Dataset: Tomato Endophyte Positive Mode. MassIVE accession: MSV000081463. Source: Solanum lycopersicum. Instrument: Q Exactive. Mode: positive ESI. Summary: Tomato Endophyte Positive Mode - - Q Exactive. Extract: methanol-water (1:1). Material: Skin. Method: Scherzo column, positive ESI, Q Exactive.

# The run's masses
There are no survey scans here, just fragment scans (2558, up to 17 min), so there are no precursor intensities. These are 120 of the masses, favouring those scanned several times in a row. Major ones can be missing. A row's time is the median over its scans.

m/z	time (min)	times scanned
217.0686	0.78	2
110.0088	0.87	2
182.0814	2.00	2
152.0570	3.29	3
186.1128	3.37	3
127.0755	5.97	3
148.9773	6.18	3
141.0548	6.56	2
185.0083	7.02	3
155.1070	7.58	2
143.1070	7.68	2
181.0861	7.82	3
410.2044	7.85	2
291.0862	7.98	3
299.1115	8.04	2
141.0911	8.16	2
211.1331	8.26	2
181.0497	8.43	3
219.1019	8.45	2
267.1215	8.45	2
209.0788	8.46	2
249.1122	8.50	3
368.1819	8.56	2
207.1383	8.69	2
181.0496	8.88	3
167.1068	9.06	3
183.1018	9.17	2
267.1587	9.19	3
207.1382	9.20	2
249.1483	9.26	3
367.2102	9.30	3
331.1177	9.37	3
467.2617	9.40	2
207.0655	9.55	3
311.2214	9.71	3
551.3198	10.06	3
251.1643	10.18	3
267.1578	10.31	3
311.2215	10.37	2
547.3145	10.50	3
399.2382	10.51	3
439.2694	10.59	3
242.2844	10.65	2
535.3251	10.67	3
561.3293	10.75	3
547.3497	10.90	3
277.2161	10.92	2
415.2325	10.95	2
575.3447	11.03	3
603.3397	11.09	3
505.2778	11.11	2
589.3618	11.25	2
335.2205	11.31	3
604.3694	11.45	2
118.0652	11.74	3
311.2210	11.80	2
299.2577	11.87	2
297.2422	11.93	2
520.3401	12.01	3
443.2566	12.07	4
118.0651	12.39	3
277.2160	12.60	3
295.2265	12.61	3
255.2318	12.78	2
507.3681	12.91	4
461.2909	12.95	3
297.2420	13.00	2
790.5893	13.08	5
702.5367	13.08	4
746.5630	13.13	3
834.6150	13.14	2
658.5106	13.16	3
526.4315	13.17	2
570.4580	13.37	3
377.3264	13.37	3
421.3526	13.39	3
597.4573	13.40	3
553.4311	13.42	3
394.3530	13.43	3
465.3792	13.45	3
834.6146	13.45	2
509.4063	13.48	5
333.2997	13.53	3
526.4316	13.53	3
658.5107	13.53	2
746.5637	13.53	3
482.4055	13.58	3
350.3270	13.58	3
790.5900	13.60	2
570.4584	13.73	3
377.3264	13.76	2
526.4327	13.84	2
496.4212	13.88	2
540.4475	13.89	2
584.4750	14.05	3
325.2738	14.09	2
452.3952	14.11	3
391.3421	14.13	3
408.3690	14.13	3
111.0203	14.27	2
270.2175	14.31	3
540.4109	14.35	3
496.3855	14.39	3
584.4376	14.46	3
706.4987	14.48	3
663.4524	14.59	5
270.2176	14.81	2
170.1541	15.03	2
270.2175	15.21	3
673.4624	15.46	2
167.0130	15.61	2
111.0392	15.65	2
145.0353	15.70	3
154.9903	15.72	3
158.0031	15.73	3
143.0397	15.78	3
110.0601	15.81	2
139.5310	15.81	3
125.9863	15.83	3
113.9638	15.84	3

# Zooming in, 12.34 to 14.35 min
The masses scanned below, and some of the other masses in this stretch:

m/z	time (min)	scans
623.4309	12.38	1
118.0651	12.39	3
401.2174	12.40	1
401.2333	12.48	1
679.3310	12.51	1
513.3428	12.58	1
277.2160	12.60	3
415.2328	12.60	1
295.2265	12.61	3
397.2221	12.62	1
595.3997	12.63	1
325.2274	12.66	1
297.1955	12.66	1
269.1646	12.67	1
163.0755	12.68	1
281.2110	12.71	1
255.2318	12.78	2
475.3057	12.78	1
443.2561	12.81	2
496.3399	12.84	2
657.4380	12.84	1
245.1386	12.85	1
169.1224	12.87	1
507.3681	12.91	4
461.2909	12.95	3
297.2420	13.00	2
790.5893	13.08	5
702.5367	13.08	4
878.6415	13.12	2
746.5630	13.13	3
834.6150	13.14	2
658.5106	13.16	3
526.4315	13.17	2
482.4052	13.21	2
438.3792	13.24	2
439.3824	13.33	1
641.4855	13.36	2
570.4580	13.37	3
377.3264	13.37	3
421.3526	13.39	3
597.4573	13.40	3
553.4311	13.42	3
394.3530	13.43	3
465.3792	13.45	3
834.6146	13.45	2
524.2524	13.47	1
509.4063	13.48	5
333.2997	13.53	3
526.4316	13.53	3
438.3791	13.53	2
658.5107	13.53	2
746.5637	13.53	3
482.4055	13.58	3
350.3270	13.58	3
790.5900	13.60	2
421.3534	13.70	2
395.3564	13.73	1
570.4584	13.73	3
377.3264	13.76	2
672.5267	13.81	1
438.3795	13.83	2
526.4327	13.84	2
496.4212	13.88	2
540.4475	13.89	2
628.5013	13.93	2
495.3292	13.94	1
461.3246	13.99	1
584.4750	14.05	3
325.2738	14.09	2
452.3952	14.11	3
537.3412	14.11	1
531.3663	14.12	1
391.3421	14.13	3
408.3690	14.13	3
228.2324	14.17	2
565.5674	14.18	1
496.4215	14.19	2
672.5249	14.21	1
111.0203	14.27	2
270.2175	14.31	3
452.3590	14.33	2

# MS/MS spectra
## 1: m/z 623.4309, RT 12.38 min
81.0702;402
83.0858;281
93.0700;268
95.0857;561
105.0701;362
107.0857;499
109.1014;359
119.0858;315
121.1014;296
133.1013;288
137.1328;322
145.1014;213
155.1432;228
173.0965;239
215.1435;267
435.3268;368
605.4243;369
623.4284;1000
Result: Best ion formula, uncertain: C39H59O6+.
Peak formulas, by exact mass: 81.0702 C6H9+; 83.0858 C6H11+; 93.0700 C7H9+; 95.0857 C7H11+; 105.0701 C8H9+; 107.0857 C8H11+; 109.1014 C8H13+; 119.0858 C9H11+; 121.1014 C9H13+; 133.1013 C10H13+; 137.1328 C10H17+; 145.1014 C11H13+; 155.1432 C10H19O+; 173.0965 C12H13O+; 215.1435 C15H19O+; 435.3268 C30H43O2+; 623.4284 C39H59O6+ precursor

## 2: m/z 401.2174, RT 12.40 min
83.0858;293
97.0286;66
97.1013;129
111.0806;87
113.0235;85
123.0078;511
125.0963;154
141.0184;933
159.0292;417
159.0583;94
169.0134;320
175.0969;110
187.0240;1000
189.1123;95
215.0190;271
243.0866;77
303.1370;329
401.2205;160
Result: C20H33O8+; most likely C20H32O8 as [M+H]+. No structure assigned.
Peak formulas, by exact mass: 83.0858 C6H11+; 97.0286 C5H5O2+; 97.1013 C7H13+; 111.0806 C7H11O+; 113.0235 C5H5O3+; 125.0963 C8H13O+; 141.0184 C6H5O4+; 159.0292 C6H7O5+; 169.0134 C7H5O5+; 175.0969 C8H15O4+; 187.0240 C7H7O6+; 189.1123 C9H17O4+; 215.0190 C8H7O7+; 243.0866 C11H15O6+; 401.2205 C20H33O8+ precursor

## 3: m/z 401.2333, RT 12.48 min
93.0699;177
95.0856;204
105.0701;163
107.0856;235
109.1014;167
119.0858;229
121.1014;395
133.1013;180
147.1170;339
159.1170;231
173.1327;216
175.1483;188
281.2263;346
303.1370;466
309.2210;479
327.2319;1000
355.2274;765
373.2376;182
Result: Ion formula C24H33O5+; adduct and structure open.
Peak formulas, by exact mass: 93.0699 C7H9+; 95.0856 C7H11+; 105.0701 C8H9+; 107.0856 C8H11+; 109.1014 C8H13+; 119.0858 C9H11+; 121.1014 C9H13+; 133.1013 C10H13+; 147.1170 C11H15+; 159.1170 C12H15+; 173.1327 C13H17+; 175.1483 C13H19+; 281.2263 C21H29+; 303.1370 C21H19O2+; 309.2210 C22H29O+; 327.2319 C22H31O2+; 355.2274 C23H31O3+; 373.2376 C23H33O4+
Structure candidates, most likely first: CC(C)C1=CC23CCC4C(C)(C(=O)O)CCCC4(C)C2CC1C1C(=O)OC(=O)C13 as [M+H]+ 0.10; CC(C)C1=CC23CCC4C(C)(C(=O)O)CCCC4(C)C2CC1C(C(=O)O)C3C(=O)O as [M+H-H2O]+ 0.09; other 0.81

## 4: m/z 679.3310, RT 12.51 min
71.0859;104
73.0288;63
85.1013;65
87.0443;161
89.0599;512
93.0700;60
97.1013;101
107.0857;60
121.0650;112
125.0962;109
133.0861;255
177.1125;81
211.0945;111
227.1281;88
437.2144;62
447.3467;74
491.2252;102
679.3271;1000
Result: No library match. Tentative formulas, best first: C33H52NaO13+ 0.21. Fragments with one fitting formula: 133.0861 C6H13O3+, 125.0962 C8H13O+, 121.0650 C8H9O+, 107.0857 C8H11+, 97.1013 C7H13+, 93.0700 C7H9+, 89.0599 C4H9O2+, 87.0443 C4H7O2+, 85.1013 C6H13+, 73.0288 C3H5O2+, 71.0859 C5H11+.

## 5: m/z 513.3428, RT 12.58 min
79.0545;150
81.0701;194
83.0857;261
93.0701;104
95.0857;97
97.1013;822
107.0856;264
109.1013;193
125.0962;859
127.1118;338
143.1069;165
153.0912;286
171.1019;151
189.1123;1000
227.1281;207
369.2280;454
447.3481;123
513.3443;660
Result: Ion formula C28H49O8+; adduct and structure open. This ion alone may not settle the call.
Peak formulas, by exact mass: 79.0545 C6H7+; 81.0701 C6H9+; 83.0857 C6H11+; 93.0701 C7H9+; 95.0857 C7H11+; 97.1013 C7H13+; 107.0856 C8H11+; 109.1013 C8H13+; 125.0962 C8H13O+; 127.1118 C8H15O+; 143.1069 C8H15O2+; 153.0912 C9H13O2+; 171.1019 C9H15O3+; 189.1123 C9H17O4+; 227.1281 C12H19O4+; 369.2280 C20H33O6+; 513.3443 C28H49O8+ precursor

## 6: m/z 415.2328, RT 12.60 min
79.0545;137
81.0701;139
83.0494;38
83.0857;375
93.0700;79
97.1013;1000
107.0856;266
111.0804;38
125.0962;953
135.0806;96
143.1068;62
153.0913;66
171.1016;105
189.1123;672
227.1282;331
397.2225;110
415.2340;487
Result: Ion formula C21H35O8+; adduct and structure open.
Peak formulas, by exact mass: 79.0545 C6H7+; 81.0701 C6H9+; 83.0857 C6H11+; 93.0700 C7H9+; 97.1013 C7H13+; 107.0856 C8H11+; 125.0962 C8H13O+; 135.0806 C9H11O+; 143.1068 C8H15O2+; 153.0913 C9H13O2+; 171.1016 C9H15O3+; 189.1123 C9H17O4+; 227.1282 C12H19O4+; 397.2225 C21H33O7+; 415.2340 C21H35O8+ precursor

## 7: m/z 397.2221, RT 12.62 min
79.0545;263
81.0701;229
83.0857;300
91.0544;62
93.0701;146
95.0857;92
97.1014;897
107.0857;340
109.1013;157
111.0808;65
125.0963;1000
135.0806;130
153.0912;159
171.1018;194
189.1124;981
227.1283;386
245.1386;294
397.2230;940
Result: Ion formula C21H33O7+; adduct and structure open. This ion alone may not settle the call.
Peak formulas, by exact mass: 79.0545 C6H7+; 81.0701 C6H9+; 83.0857 C6H11+; 91.0544 C7H7+; 93.0701 C7H9+; 95.0857 C7H11+; 97.1014 C7H13+; 107.0857 C8H11+; 109.1013 C8H13+; 111.0808 C7H11O+; 125.0963 C8H13O+; 135.0806 C9H11O+; 153.0912 C9H13O2+; 171.1018 C9H15O3+; 189.1124 C9H17O4+; 227.1283 C12H19O4+; 245.1386 C12H21O5+; 397.2230 C21H33O7+ precursor

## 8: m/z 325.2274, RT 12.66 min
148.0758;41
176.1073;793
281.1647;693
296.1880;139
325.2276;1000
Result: Ion formula C21H29N2O+; adduct and structure open.
Peak formulas, by exact mass: 148.0758 C9H10NO+; 176.1073 C11H14NO+; 281.1647 C18H21N2O+; 296.1880 C19H24N2O+•; 325.2276 C21H29N2O+ precursor

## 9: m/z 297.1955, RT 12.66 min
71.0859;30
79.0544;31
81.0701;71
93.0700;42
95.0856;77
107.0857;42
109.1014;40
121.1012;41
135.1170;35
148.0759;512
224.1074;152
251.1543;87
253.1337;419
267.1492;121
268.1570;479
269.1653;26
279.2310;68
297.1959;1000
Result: C19H25N2O+; most likely C19H24N2O as [M+H]+. No structure assigned.
Peak formulas, by exact mass: 71.0859 C5H11+; 79.0544 C6H7+; 81.0701 C6H9+; 93.0700 C7H9+; 95.0856 C7H11+; 107.0857 C8H11+; 109.1014 C8H13+; 121.1012 C9H13+; 135.1170 C10H15+; 148.0759 C9H10NO+; 224.1074 C15H14NO+; 251.1543 C17H19N2+; 253.1337 C16H17N2O+; 267.1492 C17H19N2O+; 268.1570 C17H20N2O+•; 269.1653 C17H21N2O+; 297.1959 C19H25N2O+ precursor
Structure candidates for C19H24N2O [M+H]+, most likely first: [4-(diethylamino)phenyl]-[4-(ethylamino)phenyl]methanone, CCNc1ccc(C(=O)c2ccc(N(CC)CC)cc2)cc1 0.11; [4-(diethylamino)phenyl]-[4-(dimethylamino)phenyl]methanone, CCN(CC)c1ccc(C(=O)c2ccc(N(C)C)cc2)cc1 0.07; other 0.82

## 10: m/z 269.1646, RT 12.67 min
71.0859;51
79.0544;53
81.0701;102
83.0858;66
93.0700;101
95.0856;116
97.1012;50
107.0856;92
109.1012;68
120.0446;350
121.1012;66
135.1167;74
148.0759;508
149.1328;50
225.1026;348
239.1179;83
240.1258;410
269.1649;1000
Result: C17H21N2O+; most likely C17H20N2O as [M+H]+. No structure assigned.
Peak formulas, by exact mass: 71.0859 C5H11+; 79.0544 C6H7+; 81.0701 C6H9+; 83.0858 C6H11+; 93.0700 C7H9+; 95.0856 C7H11+; 97.1012 C7H13+; 107.0856 C8H11+; 109.1012 C8H13+; 120.0446 C7H6NO+; 121.1012 C9H13+; 135.1167 C10H15+; 148.0759 C9H10NO+; 149.1328 C11H17+; 225.1026 C14H13N2O+; 239.1179 C15H15N2O+; 240.1258 C15H16N2O+•; 269.1649 C17H21N2O+ precursor
Structure candidates for C17H20N2O [M+H]+, most likely first: 1,3-diethyldiphenylurea, CCN(C(=O)N(CC)c1ccccc1)c1ccccc1 0.11; [3-(ethylamino)phenyl]-[4-(ethylamino)phenyl]methanone, CCNc1ccc(C(=O)c2cccc(NCC)c2)cc1 0.05; bis[4-(ethylamino)phenyl]methanone, CCNc1ccc(C(=O)c2ccc(NCC)cc2)cc1 0.03; other 0.81

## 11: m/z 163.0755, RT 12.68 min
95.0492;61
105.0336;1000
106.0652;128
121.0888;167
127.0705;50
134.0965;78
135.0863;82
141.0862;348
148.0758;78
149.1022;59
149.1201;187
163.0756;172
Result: C10H11O2+; most likely C10H10O2 as [M+H]+. No structure assigned.
Peak formulas, by exact mass: 95.0492 C6H7O+; 105.0336 C7H5O+; 163.0756 C10H11O2+ precursor

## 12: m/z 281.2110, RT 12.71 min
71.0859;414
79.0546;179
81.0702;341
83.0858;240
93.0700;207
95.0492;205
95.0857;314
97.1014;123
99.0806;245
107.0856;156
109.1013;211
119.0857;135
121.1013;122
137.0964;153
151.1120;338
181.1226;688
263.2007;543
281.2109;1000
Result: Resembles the [M+H]+ spectrum of FA 18:3;O (m/z 295.2268); the precursor differs by -CH2. That gives C17H28O3 ([M+H]+). The link is tentative.
Peak formulas, by exact mass: 71.0859 C5H11+; 79.0546 C6H7+; 81.0702 C6H9+; 83.0858 C6H11+; 93.0700 C7H9+; 95.0492 C6H7O+; 95.0857 C7H11+; 97.1014 C7H13+; 99.0806 C6H11O+; 107.0856 C8H11+; 109.1013 C8H13+; 119.0857 C9H11+; 121.1013 C9H13+; 137.0964 C9H13O+; 151.1120 C10H15O+; 263.2007 C17H27O2+; 281.2109 C17H29O3+ precursor

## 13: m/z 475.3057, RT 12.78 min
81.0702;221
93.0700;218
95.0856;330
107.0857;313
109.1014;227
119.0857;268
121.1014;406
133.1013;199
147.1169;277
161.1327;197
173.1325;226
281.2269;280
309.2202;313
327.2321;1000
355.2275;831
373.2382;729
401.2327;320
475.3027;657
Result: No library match. Tentative formulas, best first: C28H43O6+ 0.85. Under C28H43O6+: assigned ions: 401.2327 C24H33O5+, 373.2382 C23H33O4+, 355.2275 C23H31O3+, 327.2321 C22H31O2+, 309.2202 C22H29O+, 281.2269 C21H29+, 173.1325 C13H17+, 161.1327 C12H17+, 147.1169 C11H15+, 133.1013 C10H13+, 121.1014 C9H13+, 119.0857 C9H11+, 109.1014 C8H13+, 107.0857 C8H11+, 95.0856 C7H11+, 93.0700 C7H9+, 81.0702 C6H9+.

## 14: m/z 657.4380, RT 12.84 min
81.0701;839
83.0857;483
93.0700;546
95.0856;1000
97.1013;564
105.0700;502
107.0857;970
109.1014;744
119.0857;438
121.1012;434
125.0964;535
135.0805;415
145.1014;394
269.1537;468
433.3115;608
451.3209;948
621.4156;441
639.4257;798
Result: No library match. Tentative formulas, best first: C39H61O8+ 0.86. The first would be C39H60O8 as [M+H]+. Under C39H61O8+: fragments: 639.4257 C39H59O7+, 621.4156 C39H57O6+, 451.3209 C30H43O3+, 433.3115 C30H41O2+, 269.1537 C18H21O2+, 145.1014 C11H13+, 135.0805 C9H11O+, 125.0964 C8H13O+, 121.1012 C9H13+, 119.0857 C9H11+, 109.1014 C8H13+, 107.0857 C8H11+, 105.0700 C8H9+, 97.1013 C7H13+, 95.0856 C7H11+, 93.0700 C7H9+, 83.0857 C6H11+, 81.0701 C6H9+. Losses from the precursor: 2 H2O to 621.4156.

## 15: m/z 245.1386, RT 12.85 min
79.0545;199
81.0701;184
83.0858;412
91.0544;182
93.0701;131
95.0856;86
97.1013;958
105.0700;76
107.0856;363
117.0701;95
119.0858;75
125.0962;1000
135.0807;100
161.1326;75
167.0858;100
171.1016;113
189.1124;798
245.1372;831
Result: Ion formula C12H21O5+; adduct and structure open.
Peak formulas, by exact mass: 79.0545 C6H7+; 81.0701 C6H9+; 83.0858 C6H11+; 91.0544 C7H7+; 93.0701 C7H9+; 95.0856 C7H11+; 97.1013 C7H13+; 105.0700 C8H9+; 107.0856 C8H11+; 117.0701 C9H9+; 119.0858 C9H11+; 125.0962 C8H13O+; 135.0807 C9H11O+; 171.1016 C9H15O3+; 189.1124 C9H17O4+; 245.1372 C12H21O5+ precursor

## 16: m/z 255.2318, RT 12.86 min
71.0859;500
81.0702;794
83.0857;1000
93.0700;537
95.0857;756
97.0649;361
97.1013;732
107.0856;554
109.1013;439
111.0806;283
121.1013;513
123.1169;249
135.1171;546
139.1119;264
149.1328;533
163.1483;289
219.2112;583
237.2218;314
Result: Ion formula C16H31O2+; adduct and structure open. Likely class: Fatty Acyls.
Peak formulas, by exact mass: 71.0859 C5H11+; 81.0702 C6H9+; 83.0857 C6H11+; 93.0700 C7H9+; 95.0857 C7H11+; 97.0649 C6H9O+; 97.1013 C7H13+; 107.0856 C8H11+; 109.1013 C8H13+; 111.0806 C7H11O+; 121.1013 C9H13+; 123.1169 C9H15+; 135.1171 C10H15+; 139.1119 C9H15O+; 219.2112 C16H27+; 237.2218 C16H29O+

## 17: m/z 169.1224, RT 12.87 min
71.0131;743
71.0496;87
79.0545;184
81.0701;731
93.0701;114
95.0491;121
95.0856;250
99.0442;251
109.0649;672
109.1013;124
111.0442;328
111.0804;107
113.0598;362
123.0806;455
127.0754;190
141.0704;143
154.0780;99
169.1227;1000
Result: Ion formula C10H17O2+; adduct and structure open.
Peak formulas, by exact mass: 71.0131 C3H3O2+; 71.0496 C4H7O+; 79.0545 C6H7+; 81.0701 C6H9+; 93.0701 C7H9+; 95.0491 C6H7O+; 95.0856 C7H11+; 99.0442 C5H7O2+; 109.0649 C7H9O+; 109.1013 C8H13+; 111.0442 C6H7O2+; 111.0804 C7H11O+; 113.0598 C6H9O2+; 123.0806 C8H11O+; 127.0754 C7H11O2+; 169.1227 C10H17O2+ precursor

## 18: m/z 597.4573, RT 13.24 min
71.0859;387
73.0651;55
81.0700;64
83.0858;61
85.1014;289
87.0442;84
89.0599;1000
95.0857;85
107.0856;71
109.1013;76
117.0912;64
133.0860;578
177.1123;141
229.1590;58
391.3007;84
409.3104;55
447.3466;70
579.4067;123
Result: C31H65O10+; most likely C31H64O10 as [M+H]+. No structure assigned.
Peak formulas, by exact mass: 71.0859 C5H11+; 73.0651 C4H9O+; 81.0700 C6H9+; 83.0858 C6H11+; 85.1014 C6H13+; 87.0442 C4H7O2+; 89.0599 C4H9O2+; 95.0857 C7H11+; 107.0856 C8H11+; 109.1013 C8H13+; 117.0912 C6H13O2+; 133.0860 C6H13O3+; 177.1123 C8H17O4+; 229.1590 C16H21O+
Structure candidates for C31H64O10 [M+H]+, most likely first: CCCCCCCCCCCCCOCCOCCOCCOCCOCCOCCOCCOCCOCCO 0.29; CC(C)CCCCCCCCCCOCCOCCOCCOCCOCCOCCOCCOCCOCCO 0.05; other 0.66

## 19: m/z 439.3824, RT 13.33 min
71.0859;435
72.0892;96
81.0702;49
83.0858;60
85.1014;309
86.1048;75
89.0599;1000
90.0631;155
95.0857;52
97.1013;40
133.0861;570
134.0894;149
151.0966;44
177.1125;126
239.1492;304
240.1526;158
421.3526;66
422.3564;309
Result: C23H52NO6+; most likely C23H48O6 as [M+NH4]+. No structure assigned. What was isolated is the M+1 isotope of that ion.

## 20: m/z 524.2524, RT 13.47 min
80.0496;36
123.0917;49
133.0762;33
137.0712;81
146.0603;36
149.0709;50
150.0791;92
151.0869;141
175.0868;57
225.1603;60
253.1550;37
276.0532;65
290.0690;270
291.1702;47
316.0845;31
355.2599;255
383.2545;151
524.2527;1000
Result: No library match. No formula scored well. Fragments with one fitting formula: 151.0869 C8H11N2O+, 137.0712 C7H9N2O+, 133.0762 C8H9N2+, 123.0917 C7H11N2+, 80.0496 C5H6N+.

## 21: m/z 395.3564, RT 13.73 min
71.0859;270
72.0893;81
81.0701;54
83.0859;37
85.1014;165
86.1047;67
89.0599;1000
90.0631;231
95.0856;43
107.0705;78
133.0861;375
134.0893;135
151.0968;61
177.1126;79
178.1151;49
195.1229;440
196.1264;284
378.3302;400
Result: C21H48NO5+; most likely C21H44O5 as [M+NH4]+. No structure assigned. What was isolated is the M+1 isotope of that ion.

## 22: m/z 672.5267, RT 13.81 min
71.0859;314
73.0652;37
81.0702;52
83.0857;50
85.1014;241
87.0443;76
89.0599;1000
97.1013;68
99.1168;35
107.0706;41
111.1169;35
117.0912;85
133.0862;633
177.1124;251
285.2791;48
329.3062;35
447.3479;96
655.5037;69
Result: Tentatively CCCCCCCCCCCCCCOCCOCCOCCOCCOCCOCCOCCOCCOCCOCCO or a related isomer (C34H70O11, [M+NH4]+). Likely class: Organooxygen compounds.
Peak formulas, by exact mass: 71.0859 C5H11+; 81.0702 C6H9+; 83.0857 C6H11+; 85.1014 C6H13+; 87.0443 C4H7O2+; 89.0599 C4H9O2+; 97.1013 C7H13+; 107.0706 C4H11O3+; 117.0912 C6H13O2+; 133.0862 C6H13O3+; 177.1124 C8H17O4+; 285.2791 C18H37O2+

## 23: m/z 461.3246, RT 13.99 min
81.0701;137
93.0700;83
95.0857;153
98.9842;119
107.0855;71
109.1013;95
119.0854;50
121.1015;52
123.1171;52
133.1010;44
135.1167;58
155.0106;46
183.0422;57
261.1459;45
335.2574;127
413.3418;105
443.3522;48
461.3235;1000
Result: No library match. No formula scored well. Fragments with one fitting formula: 135.1167 C10H15+, 133.1010 C10H13+, 123.1171 C9H15+, 121.1015 C9H13+, 119.0854 C9H11+, 109.1013 C8H13+, 107.0855 C8H11+, 95.0857 C7H11+, 93.0700 C7H9+, 81.0701 C6H9+.

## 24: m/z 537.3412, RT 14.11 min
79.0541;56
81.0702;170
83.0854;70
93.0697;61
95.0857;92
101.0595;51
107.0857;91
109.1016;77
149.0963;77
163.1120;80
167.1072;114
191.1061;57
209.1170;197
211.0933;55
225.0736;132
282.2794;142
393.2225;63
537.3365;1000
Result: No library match. No formula scored well. Fragments with one fitting formula: 163.1120 C11H15O+, 149.0963 C10H13O+, 109.1016 C8H13+, 107.0857 C8H11+, 95.0857 C7H11+, 93.0697 C7H9+, 83.0854 C6H11+, 81.0702 C6H9+, 79.0541 C6H7+.

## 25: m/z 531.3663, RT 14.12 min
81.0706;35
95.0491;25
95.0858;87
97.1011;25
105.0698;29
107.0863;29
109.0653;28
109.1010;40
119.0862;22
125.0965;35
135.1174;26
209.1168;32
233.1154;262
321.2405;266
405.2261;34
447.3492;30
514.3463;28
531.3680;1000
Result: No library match. No formula scored well. Fragments with one fitting formula: 135.1174 C10H15+, 125.0965 C8H13O+, 119.0862 C9H11+, 109.1010 C8H13+, 109.0653 C7H9O+, 107.0863 C8H11+, 105.0698 C8H9+, 97.1011 C7H13+, 95.0858 C7H11+, 81.0706 C6H9+.

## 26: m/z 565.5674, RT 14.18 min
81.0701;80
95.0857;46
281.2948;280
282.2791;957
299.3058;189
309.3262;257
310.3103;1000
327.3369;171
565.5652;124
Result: [M+H]+ of C36H72N2O2; probably N-[2-(hexadecanoylamino)ethyl]octadecanamide, CCCCCCCCCCCCCCCCCC(=O)NCCNC(=O)CCCCCCCCCCCCCCC or a near isomer.
Peak formulas, by exact mass: 81.0701 C6H9+; 95.0857 C7H11+; 281.2948 C18H37N2+; 282.2791 C18H36NO+; 299.3058 C18H39N2O+; 309.3262 C20H41N2+; 310.3103 C20H40NO+; 327.3369 C20H43N2O+; 565.5652 C36H73N2O2+ precursor

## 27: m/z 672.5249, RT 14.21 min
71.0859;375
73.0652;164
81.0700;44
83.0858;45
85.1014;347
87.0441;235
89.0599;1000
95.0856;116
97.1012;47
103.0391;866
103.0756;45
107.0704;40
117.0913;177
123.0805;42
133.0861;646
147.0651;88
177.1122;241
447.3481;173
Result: Tentatively CCCCCCCCCCCCCCOCCOCCOCCOCCOCCOCCOCCOCCOCCOCCO or a related isomer (C34H70O11, [M+NH4]+). This scan alone may not settle the call.
Peak formulas, by exact mass: 71.0859 C5H11+; 73.0652 C4H9O+; 81.0700 C6H9+; 83.0858 C6H11+; 85.1014 C6H13+; 87.0441 C4H7O2+; 89.0599 C4H9O2+; 95.0856 C7H11+; 97.1012 C7H13+; 103.0391 C4H7O3+; 103.0756 C5H11O2+; 107.0704 C4H11O3+; 117.0913 C6H13O2+; 123.0805 C8H11O+; 133.0861 C6H13O3+; 147.0651 C6H11O4+; 177.1122 C8H17O4+

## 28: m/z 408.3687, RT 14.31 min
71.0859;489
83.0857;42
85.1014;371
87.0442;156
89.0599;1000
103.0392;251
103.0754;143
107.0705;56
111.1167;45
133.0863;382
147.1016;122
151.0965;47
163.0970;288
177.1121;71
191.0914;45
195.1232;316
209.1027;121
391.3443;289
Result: Tentatively 2-[2-[2-(2-tetradecoxyethoxy)ethoxy]ethoxy]ethanol, CCCCCCCCCCCCCCOCCOCCOCCOCCO or a related isomer (C22H46O5, [M+NH4]+).
Peak formulas, by exact mass: 71.0859 C5H11+; 83.0857 C6H11+; 85.1014 C6H13+; 87.0442 C4H7O2+; 103.0392 C4H7O3+; 103.0754 C5H11O2+; 107.0705 C4H11O3+; 111.1167 C8H15+; 147.1016 C7H15O3+; 151.0965 C6H15O4+; 163.0970 C7H15O4+; 195.1232 C8H19O5+; 391.3443 C22H47O5+
Structure candidates for C22H46O5 [M+NH4]+, most likely first: 2-[2-[2-(2-tetradecoxyethoxy)ethoxy]ethoxy]ethanol, CCCCCCCCCCCCCCOCCOCCOCCOCCO 0.20; other 0.80

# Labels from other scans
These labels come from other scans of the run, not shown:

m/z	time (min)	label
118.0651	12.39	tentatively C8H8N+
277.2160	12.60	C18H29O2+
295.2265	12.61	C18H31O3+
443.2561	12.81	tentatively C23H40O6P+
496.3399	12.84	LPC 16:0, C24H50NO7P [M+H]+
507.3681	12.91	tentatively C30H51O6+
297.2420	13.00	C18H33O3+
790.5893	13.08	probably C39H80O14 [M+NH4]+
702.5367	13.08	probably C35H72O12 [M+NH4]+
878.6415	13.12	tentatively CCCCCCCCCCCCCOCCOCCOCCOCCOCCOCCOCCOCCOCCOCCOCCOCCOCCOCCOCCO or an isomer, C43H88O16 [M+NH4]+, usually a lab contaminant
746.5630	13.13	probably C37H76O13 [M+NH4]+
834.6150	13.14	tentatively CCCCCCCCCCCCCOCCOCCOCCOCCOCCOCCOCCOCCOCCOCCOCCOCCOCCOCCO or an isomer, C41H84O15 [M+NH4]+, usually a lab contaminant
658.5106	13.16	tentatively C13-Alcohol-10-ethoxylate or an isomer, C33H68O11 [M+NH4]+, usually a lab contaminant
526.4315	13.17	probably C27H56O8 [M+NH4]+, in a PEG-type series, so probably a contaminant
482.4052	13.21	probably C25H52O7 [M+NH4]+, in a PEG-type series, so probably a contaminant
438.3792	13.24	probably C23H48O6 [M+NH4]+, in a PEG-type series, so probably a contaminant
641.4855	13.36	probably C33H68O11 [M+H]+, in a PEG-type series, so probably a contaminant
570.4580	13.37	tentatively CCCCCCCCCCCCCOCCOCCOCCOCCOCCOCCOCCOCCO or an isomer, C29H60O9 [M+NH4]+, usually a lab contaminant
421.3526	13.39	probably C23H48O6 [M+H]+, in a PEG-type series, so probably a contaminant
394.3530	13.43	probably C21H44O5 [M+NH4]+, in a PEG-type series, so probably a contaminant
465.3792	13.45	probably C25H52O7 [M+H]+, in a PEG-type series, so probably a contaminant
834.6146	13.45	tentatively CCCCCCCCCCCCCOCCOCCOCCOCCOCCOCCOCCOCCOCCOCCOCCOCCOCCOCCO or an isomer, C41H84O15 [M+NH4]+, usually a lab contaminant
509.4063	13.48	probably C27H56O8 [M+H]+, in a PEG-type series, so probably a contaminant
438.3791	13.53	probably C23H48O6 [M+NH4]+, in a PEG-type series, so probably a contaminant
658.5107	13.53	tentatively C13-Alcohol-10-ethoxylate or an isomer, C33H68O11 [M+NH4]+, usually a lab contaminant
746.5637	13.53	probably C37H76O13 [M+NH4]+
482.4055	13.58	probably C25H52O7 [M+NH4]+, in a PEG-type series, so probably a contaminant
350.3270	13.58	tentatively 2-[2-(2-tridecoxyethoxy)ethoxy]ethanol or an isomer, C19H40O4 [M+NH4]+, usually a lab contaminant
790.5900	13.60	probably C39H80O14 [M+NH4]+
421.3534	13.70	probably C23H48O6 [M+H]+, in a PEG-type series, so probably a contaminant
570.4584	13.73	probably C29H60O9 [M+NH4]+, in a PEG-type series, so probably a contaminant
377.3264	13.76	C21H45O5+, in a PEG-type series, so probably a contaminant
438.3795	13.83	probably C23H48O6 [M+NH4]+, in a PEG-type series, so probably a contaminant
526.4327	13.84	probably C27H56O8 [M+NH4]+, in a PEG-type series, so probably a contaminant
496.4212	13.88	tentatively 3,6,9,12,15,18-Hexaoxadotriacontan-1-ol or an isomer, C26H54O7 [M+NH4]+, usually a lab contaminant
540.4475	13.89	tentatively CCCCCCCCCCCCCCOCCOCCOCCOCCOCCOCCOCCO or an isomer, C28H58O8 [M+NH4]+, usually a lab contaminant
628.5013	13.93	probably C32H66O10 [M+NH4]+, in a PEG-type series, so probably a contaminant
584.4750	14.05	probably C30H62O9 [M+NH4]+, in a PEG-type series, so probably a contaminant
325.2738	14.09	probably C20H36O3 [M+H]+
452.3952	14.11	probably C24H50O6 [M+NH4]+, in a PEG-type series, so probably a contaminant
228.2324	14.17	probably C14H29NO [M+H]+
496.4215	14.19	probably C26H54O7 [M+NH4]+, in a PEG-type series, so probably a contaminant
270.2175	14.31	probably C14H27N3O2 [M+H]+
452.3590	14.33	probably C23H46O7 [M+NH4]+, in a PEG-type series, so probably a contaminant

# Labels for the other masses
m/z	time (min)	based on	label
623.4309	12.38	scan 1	tentatively C39H59O6+
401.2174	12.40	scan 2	probably C20H32O8 [M+H]+
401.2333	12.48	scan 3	C24H33O5+
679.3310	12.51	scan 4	no label
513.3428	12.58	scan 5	probably C28H49O8+
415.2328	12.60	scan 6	C21H35O8+
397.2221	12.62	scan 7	probably C21H33O7+
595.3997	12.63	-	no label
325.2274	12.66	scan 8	C21H29N2O+
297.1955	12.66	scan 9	probably C19H24N2O [M+H]+
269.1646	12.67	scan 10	probably C17H20N2O [M+H]+
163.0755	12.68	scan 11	probably C10H10O2 [M+H]+
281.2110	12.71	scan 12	probably C17H28O3 [M+H]+
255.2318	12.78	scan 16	C16H31O2+
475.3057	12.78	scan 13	no label
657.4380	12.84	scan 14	no label
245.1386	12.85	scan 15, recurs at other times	C12H21O5+ (perhaps background, or a peak's tail)
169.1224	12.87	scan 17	C10H17O2+
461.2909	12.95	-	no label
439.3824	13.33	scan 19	perhaps an isotope peak of C23H52NO6+
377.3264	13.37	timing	probably [M+H]+ of the molecule that gives 394.3530 (C21H44O5), in a PEG-type series, so probably a contaminant
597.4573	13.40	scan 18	probably C31H64O10 [M+H]+, in a PEG-type series, so probably a contaminant
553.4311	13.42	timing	probably [M+H]+ of the molecule that gives 570.4580 (tentatively CCCCCCCCCCCCCOCCOCCOCCOCCOCCOCCOCCOCCO or an isomer), usually a lab contaminant
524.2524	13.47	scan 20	no label
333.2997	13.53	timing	probably [M+H]+ of the molecule that gives 350.3270 (tentatively 2-[2-(2-tridecoxyethoxy)ethoxy]ethanol or an isomer), usually a lab contaminant
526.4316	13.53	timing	probably [M+NH4]+ of the molecule that gives 509.4063 (C27H56O8), in a PEG-type series, so probably a contaminant
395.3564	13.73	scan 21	perhaps an isotope peak of C21H48NO5+
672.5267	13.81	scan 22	tentatively CCCCCCCCCCCCCCOCCOCCOCCOCCOCCOCCOCCOCCOCCOCCO or an isomer, C34H70O11 [M+NH4]+, usually a lab contaminant
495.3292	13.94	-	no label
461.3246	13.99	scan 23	no label
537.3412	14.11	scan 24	no label
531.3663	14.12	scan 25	no label
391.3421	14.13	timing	probably [M+H]+ of the molecule that gives 408.3690 (C22H46O5), usually a lab contaminant
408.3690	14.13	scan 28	tentatively 2-[2-[2-(2-tetradecoxyethoxy)ethoxy]ethoxy]ethanol or an isomer, C22H46O5 [M+NH4]+, usually a lab contaminant
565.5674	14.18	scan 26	likely N-[2-(hexadecanoylamino)ethyl]octadecanamide or an isomer, C36H72N2O2 [M+H]+, usually a lab contaminant
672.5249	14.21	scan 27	tentatively CCCCCCCCCCCCCCOCCOCCOCCOCCOCCOCCOCCOCCOCCOCCO or an isomer, C34H70O11 [M+NH4]+, usually a lab contaminant
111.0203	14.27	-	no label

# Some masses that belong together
- At 13.37 min, 2 masses probably come from one molecule, tentatively CCCCCCCCCCCCCOCCOCCOCCOCCOCCOCCOCCOCCO or an isomer (C29H60O9), usually a lab contaminant: 570.4580 [M+NH4]+ and 553.4311 [M+H]+.
- At 13.43 min, 2 masses probably come from one molecule, C21H44O5, in a PEG-type series, so probably a contaminant: 394.3530 [M+NH4]+ and 377.3264 [M+H]+.
- At 13.48 min, 2 masses probably come from one molecule, C27H56O8, in a PEG-type series, so probably a contaminant: 509.4063 [M+H]+ and 526.4316 [M+NH4]+.
- At 13.58 min, 2 masses probably come from one molecule, tentatively 2-[2-(2-tridecoxyethoxy)ethoxy]ethanol or an isomer (C19H40O4), usually a lab contaminant: 350.3270 [M+NH4]+ and 333.2997 [M+H]+.
- At 14.13 min, 2 masses probably come from one molecule, tentatively 2-[2-[2-(2-tetradecoxyethoxy)ethoxy]ethoxy]ethanol or an isomer (C22H46O5), usually a lab contaminant: 408.3690 [M+NH4]+ and 391.3421 [M+H]+.